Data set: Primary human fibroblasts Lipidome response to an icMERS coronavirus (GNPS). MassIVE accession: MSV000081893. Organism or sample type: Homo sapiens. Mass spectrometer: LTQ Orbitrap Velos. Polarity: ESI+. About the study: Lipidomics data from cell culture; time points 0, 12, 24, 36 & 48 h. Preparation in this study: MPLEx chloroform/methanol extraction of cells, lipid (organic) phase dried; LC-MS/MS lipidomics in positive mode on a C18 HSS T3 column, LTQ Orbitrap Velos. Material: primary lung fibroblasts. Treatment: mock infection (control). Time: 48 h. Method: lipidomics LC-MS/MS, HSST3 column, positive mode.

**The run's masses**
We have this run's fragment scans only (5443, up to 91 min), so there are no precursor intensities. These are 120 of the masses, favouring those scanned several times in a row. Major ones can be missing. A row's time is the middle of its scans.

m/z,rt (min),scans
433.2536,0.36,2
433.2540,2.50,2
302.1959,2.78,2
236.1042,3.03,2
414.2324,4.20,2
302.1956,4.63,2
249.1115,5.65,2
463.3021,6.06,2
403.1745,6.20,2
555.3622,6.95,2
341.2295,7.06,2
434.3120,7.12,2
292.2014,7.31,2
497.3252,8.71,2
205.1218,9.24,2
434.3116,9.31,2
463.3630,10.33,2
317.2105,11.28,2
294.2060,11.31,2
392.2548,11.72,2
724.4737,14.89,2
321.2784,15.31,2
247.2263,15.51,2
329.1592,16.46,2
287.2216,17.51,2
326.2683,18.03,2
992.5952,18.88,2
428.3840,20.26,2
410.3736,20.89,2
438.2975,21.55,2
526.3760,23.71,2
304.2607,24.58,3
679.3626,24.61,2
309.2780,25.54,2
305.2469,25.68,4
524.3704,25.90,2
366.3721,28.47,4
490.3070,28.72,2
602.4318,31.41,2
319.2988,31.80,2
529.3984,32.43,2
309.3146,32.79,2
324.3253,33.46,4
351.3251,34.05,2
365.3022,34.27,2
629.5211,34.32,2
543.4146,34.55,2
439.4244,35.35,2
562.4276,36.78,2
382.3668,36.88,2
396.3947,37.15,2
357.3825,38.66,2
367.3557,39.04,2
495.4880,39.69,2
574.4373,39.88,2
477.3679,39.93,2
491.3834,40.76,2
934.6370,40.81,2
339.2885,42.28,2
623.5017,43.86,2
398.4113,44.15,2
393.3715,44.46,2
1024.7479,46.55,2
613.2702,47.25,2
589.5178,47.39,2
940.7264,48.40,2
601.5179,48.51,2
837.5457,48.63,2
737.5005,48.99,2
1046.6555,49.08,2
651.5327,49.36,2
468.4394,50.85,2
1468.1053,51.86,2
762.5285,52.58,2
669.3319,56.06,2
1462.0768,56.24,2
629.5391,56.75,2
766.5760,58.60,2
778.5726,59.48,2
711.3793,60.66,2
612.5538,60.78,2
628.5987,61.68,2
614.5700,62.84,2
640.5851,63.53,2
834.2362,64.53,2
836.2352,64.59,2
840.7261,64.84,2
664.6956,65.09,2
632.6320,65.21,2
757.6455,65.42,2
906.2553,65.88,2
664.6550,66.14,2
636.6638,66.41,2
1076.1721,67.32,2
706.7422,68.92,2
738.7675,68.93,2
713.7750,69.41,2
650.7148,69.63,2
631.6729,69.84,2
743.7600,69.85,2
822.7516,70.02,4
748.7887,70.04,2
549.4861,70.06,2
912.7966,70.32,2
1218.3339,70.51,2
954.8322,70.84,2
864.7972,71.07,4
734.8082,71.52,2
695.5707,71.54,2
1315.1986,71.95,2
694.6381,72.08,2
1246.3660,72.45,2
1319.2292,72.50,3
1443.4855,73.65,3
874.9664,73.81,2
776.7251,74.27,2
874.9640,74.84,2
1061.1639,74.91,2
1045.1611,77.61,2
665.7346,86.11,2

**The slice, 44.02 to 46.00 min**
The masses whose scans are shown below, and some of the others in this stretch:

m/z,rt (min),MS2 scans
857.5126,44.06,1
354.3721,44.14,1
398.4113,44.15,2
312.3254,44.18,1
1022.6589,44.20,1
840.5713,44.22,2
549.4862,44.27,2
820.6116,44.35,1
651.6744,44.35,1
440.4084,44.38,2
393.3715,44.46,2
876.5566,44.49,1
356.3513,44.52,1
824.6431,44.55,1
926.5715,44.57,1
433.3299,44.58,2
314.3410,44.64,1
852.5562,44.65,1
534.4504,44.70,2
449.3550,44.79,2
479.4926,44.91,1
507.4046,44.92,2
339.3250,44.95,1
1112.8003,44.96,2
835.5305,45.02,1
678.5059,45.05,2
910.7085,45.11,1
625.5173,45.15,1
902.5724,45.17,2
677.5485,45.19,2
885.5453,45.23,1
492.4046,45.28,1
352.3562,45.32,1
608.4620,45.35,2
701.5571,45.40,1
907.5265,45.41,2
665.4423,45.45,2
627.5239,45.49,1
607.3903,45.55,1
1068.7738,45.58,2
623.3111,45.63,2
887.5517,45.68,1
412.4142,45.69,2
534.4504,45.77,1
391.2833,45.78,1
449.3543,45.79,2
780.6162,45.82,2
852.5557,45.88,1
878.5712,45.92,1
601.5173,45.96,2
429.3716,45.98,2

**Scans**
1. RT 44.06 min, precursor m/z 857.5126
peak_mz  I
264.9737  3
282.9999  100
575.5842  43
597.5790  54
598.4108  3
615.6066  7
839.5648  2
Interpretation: Best ion formula, uncertain: C43H79NaO13P+. A better scan would help confirm this.
Assigned peaks: 597.5790: C38H77O4+

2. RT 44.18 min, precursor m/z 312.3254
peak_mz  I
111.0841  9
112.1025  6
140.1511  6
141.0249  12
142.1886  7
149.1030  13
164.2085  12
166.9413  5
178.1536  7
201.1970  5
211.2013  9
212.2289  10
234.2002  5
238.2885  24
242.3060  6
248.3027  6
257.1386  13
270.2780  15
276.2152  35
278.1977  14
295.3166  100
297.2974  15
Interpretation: Best ion formula, uncertain: C20H42NO+. Much of the strong signal is not assigned to this ion.

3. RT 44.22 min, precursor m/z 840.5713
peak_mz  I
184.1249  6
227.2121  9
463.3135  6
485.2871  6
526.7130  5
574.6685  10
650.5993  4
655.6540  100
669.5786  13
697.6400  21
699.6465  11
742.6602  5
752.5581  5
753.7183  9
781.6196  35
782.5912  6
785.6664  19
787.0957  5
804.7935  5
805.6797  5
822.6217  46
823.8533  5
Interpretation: Best ion formula, uncertain: C46H83NO10P+. Much of the strong signal is not assigned to this ion.

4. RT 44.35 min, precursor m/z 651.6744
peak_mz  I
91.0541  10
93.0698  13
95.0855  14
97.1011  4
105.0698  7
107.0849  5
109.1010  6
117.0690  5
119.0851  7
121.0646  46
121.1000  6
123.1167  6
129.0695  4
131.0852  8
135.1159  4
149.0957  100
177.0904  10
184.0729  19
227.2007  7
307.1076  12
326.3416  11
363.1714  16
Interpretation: Best ion formula, uncertain: C42H87N2O2+.
Assigned peaks: 91.0541: C7H7+; 93.0698: C7H9+; 95.0855: C7H11+; 105.0698: C8H9+; 107.0849: C8H11+; 109.1010: C8H13+; 117.0690: C9H9+; 119.0851: C9H11+; 121.0646: C8H9O+; 121.1000: C9H13+; 123.1167: C9H15+; 131.0852: C10H11+; 149.0957: C10H13O+; 227.2007: C14H27O2+; 326.3416: C21H44NO+

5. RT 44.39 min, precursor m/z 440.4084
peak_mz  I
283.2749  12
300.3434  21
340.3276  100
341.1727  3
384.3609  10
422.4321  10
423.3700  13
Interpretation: The ion is C27H54NO3+. A better scan would help confirm this. Much of the strong signal is not assigned to this ion.

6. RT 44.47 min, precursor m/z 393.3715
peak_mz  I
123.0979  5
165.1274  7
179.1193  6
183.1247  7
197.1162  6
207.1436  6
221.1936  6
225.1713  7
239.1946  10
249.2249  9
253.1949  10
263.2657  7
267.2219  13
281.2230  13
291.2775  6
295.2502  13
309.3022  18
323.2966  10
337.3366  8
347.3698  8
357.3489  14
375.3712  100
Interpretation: Best ion formula, uncertain: C26H49O2+. A better scan would help confirm this. Much of the strong signal is not assigned to this ion.

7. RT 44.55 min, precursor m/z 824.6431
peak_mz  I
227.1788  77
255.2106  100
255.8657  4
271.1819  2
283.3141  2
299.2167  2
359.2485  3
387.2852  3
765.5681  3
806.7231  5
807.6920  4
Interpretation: Likely formula C44H86O12 ([M+NH4]+, ion C44H90NO12+). Class: Glycerolipids. A better scan would help confirm this.
Assigned peaks: 227.1788: C17H23+; 255.2106: C19H27+
Ranked candidates for C44H86O12 [M+NH4]+: CCCCCCCCCCCCCC(=O)OCCOCCOCCOCCOCCOCCOCCOCCOCCOC(=O)CCCCCCCCCCC (in silico): 0.19; none of these: 0.81

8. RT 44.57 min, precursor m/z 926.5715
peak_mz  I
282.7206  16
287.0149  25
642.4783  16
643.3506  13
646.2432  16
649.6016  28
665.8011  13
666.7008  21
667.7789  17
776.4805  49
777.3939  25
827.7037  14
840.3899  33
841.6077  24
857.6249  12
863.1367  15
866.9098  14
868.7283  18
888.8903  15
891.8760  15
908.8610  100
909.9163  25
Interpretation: Best ion formula, uncertain: C49H85NO13P+. Much of the strong signal is not assigned to this ion.

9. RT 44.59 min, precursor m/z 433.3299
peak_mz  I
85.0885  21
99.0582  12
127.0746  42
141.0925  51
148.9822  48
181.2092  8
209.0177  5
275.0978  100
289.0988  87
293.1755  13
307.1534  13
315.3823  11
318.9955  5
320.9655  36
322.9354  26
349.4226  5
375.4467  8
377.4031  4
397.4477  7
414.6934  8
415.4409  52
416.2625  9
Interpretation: Best ion formula, uncertain: C27H45O4+. Much of the strong signal is not assigned to this ion.

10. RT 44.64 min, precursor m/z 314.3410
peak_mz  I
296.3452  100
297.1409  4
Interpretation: Best ion formula, uncertain: C20H44NO+. Much of the strong signal is not assigned to this ion.

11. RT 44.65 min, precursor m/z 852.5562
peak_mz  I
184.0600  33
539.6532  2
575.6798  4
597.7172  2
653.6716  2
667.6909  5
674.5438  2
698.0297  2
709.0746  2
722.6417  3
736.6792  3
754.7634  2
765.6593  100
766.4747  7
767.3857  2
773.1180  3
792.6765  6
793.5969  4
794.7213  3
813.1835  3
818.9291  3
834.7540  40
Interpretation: Best ion formula, uncertain: C43H83NO13P+. Another ion of the same compound would help confirm this. Much of the strong signal is not assigned to this ion.

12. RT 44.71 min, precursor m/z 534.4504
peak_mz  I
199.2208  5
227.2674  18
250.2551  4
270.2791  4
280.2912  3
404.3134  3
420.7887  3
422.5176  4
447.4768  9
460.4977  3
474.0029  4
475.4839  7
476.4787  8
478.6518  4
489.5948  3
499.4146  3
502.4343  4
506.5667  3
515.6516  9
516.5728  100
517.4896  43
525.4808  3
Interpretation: Best ion formula, uncertain: C33H60NO4+. A better scan would help confirm this. Much of the strong signal is not assigned to this ion.

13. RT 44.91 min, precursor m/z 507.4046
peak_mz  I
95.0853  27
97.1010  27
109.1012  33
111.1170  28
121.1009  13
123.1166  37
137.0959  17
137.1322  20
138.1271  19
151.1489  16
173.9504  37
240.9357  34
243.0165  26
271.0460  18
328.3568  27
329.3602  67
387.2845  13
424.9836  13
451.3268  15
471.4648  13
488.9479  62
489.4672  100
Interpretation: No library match. No confident formula. Small ions: 138.1271 C9H16N+, 137.1322 C10H17+, 123.1166 C9H15+, 121.1009 C9H13+, 111.1170 C8H15+, 109.1012 C8H13+, 97.1010 C7H13+, 95.0853 C7H11+.

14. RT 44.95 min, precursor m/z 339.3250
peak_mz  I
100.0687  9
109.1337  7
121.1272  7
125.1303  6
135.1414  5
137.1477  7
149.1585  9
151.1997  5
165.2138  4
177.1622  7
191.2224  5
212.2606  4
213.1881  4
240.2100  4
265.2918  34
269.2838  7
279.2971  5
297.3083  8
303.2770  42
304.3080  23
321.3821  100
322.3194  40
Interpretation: Best ion formula, uncertain: C22H43O2+. Much of the strong signal is not assigned to this ion.

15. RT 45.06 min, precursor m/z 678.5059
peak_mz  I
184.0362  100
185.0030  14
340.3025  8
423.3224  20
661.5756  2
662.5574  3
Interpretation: Likely the lipid PC 28:0 (C36H72NO8P, [M+H]+).
Assigned peaks: 184.0362: C4H11NO5P+; 423.3224: C22H48O5P+

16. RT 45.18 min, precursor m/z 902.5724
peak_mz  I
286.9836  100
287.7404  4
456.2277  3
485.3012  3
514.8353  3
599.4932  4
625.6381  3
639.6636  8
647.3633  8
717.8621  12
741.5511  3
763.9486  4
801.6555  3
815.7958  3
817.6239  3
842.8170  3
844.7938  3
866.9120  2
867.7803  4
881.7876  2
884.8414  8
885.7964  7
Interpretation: A weak lead: PI 38:5, C47H81O13P, [M+NH4]+.

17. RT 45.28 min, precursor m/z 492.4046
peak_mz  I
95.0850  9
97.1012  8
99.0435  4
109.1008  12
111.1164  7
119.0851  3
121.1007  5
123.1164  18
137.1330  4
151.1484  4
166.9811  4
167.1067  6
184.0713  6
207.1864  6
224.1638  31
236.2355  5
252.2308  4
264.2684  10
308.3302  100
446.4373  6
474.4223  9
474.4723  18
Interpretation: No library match. Formula candidates: C30H54NO4+ 0.66. The first would be C30H53NO4 as [M+H]+. Under C30H54NO4+: fragments: 308.3302 C21H42N+, 264.2684 C18H34N+, 252.2308 C16H30NO+, 236.2355 C16H30N+, 224.1638 C13H22NO2+, 167.1067 C10H15O2+, 123.1164 C9H15+, 121.1007 C9H13+, 111.1164 C8H15+, 109.1008 C8H13+, 97.1012 C7H13+, 95.0850 C7H11+.

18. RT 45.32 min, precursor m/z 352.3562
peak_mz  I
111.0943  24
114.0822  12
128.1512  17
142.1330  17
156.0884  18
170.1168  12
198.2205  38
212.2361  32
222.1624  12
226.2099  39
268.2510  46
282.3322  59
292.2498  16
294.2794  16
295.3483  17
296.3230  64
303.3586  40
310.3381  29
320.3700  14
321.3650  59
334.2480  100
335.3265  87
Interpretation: Best ion formula, uncertain: C23H46NO+.

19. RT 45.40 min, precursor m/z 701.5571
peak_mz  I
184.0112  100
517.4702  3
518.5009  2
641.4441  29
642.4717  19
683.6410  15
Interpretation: Best ion formula, uncertain: C39H78N2O6P+. A better scan would help confirm this.

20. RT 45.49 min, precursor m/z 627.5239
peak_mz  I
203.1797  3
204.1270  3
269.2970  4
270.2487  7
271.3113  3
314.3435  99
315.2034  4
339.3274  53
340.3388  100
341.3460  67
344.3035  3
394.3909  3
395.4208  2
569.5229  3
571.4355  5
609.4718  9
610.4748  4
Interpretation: Best ion formula, uncertain: C41H69O4+. What was isolated is the M+2 isotope of that ion.

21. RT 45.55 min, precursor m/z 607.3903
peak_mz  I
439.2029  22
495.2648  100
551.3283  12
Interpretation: Likely formula C38H55O4P ([M+H]+, ion C38H56O4P+).
Assigned peaks: 439.2029: C26H32O4P+; 495.2648: C30H40O4P+; 551.3283: C34H48O4P+ loss of C4H8
Ranked candidates for C38H55O4P [M+H]+: CC(C)(C)c1ccc(OP(=O)(Oc2ccc(C(C)(C)C)cc2C(C)(C)C)Oc2ccc(C(C)(C)C)cc2C(C)(C)C)cc1 (in silico): 0.16; (2-tert-butylphenyl) bis(2,4-ditert-butylphenyl) phosphate, CC(C)(C)c1ccc(OP(=O)(Oc2ccccc2C(C)(C)C)Oc2ccc(C(C)(C)C)cc2C(C)(C)C)c(C(C)(C)C)c1: 0.04; none of these: 0.80

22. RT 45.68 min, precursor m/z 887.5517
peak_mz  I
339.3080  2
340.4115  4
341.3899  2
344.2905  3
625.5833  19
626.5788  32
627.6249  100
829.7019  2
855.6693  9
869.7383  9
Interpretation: Best ion formula, uncertain: C47H82O13P+. What was isolated is the M+2 isotope of that ion.

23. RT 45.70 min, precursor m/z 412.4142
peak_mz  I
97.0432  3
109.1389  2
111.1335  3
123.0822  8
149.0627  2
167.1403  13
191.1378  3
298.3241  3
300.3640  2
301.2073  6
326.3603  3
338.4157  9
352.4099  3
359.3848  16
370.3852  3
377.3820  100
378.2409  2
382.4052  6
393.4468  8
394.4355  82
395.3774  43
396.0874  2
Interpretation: Best ion formula, uncertain: C26H54NO2+.

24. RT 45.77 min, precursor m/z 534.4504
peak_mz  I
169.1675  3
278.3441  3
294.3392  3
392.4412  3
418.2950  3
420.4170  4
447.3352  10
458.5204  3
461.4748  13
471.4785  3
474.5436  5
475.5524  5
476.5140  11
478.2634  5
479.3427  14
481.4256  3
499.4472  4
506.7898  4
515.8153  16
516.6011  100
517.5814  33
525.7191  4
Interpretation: Best ion formula, uncertain: C33H60NO4+. A better scan would help confirm this. Much of the strong signal is not assigned to this ion.

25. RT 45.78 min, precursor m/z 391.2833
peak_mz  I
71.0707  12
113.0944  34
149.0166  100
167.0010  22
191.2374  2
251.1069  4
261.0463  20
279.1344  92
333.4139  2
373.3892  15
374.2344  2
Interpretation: Best ion formula, uncertain: C24H39O4+. Much of the strong signal is not assigned to this ion.

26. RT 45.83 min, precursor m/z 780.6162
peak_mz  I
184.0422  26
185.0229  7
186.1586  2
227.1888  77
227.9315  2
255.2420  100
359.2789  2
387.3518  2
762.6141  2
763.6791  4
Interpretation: The ion is C42H86NO11+. A better scan would help confirm this.

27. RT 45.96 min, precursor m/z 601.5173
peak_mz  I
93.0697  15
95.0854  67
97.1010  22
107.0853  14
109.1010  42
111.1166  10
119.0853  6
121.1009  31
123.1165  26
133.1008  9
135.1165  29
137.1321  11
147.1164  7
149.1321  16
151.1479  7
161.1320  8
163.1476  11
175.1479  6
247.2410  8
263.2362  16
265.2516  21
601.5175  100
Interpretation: Likely formula C39H70O5 ([M+H-H2O]+, ion C39H69O4+).
Assigned peaks: 93.0697: C7H9+; 95.0854: C7H11+; 97.1010: C7H13+; 107.0853: C8H11+; 109.1010: C8H13+; 111.1166: C8H15+; 119.0853: C9H11+; 121.1009: C9H13+; 123.1165: C9H15+; 133.1008: C10H13+; 135.1165: C10H15+; 137.1321: C10H17+; 147.1164: C11H15+; 149.1321: C11H17+; 151.1479: C11H19+; 161.1320: C12H17+; 163.1476: C12H19+; 175.1479: C13H19+; 247.2410: C18H31+; 263.2362: C18H31O+; 265.2516: C18H33O+; 601.5175: C39H69O4+ precursor

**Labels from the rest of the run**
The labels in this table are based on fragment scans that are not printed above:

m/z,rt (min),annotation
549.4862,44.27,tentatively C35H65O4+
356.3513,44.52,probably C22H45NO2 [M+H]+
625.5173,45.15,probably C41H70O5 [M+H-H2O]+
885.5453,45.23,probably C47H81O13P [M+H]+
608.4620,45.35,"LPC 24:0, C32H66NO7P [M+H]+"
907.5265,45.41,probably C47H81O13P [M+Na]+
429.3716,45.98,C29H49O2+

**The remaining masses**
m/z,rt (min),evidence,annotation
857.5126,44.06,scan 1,tentatively C43H79NaO13P+
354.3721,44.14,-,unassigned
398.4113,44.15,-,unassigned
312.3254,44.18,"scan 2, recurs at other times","tentatively C20H42NO+ (the spectrum may be mixed) (perhaps background, or a peak's tail)"
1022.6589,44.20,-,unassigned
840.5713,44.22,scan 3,tentatively C46H83NO10P+ (the spectrum may be mixed)
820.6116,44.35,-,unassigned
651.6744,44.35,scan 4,tentatively C42H87N2O2+
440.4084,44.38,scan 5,probably C27H54NO3+ (the spectrum may be mixed)
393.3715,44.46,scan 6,tentatively C26H49O2+ (the spectrum may be mixed)
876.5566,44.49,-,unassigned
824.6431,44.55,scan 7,probably C44H86O12 [M+NH4]+
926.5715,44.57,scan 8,tentatively C49H85NO13P+ (the spectrum may be mixed)
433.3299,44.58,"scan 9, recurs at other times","tentatively C27H45O4+ (the spectrum may be mixed) (perhaps background, or a peak's tail)"
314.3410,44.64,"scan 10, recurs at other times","tentatively C20H44NO+ (the spectrum may be mixed) (perhaps background, or a peak's tail)"
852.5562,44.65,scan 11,tentatively C43H83NO13P+ (the spectrum may be mixed)
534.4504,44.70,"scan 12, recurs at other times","tentatively C33H60NO4+ (the spectrum may be mixed) (perhaps background, or a peak's tail)"
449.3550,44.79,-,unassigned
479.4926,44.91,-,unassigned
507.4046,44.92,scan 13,unassigned
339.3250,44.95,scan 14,tentatively C22H43O2+ (the spectrum may be mixed)
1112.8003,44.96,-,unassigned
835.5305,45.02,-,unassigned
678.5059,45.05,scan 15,"likely PC 28:0, C36H72NO8P [M+H]+"
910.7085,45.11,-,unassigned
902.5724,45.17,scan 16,"tentatively PI 38:5, C47H81O13P [M+NH4]+"
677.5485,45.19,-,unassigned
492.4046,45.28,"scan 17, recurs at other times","unassigned (perhaps background, or a peak's tail)"
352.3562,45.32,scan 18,tentatively C23H46NO+
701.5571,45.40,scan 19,tentatively C39H78N2O6P+
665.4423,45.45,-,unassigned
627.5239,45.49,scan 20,perhaps an isotope peak of C41H69O4+
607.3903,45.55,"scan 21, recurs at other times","probably C38H55O4P [M+H]+ (perhaps background, or a peak's tail)"
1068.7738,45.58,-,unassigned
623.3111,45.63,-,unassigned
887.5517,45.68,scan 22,perhaps an isotope peak of C47H82O13P+
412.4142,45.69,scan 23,tentatively C26H54NO2+
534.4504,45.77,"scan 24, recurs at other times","tentatively C33H60NO4+ (the spectrum may be mixed) (perhaps background, or a peak's tail)"
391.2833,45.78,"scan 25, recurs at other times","tentatively C24H39O4+ (the spectrum may be mixed) (perhaps background, or a peak's tail)"
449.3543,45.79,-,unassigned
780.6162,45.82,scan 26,probably C42H86NO11+
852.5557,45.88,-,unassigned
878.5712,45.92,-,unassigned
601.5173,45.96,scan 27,probably C39H70O5 [M+H-H2O]+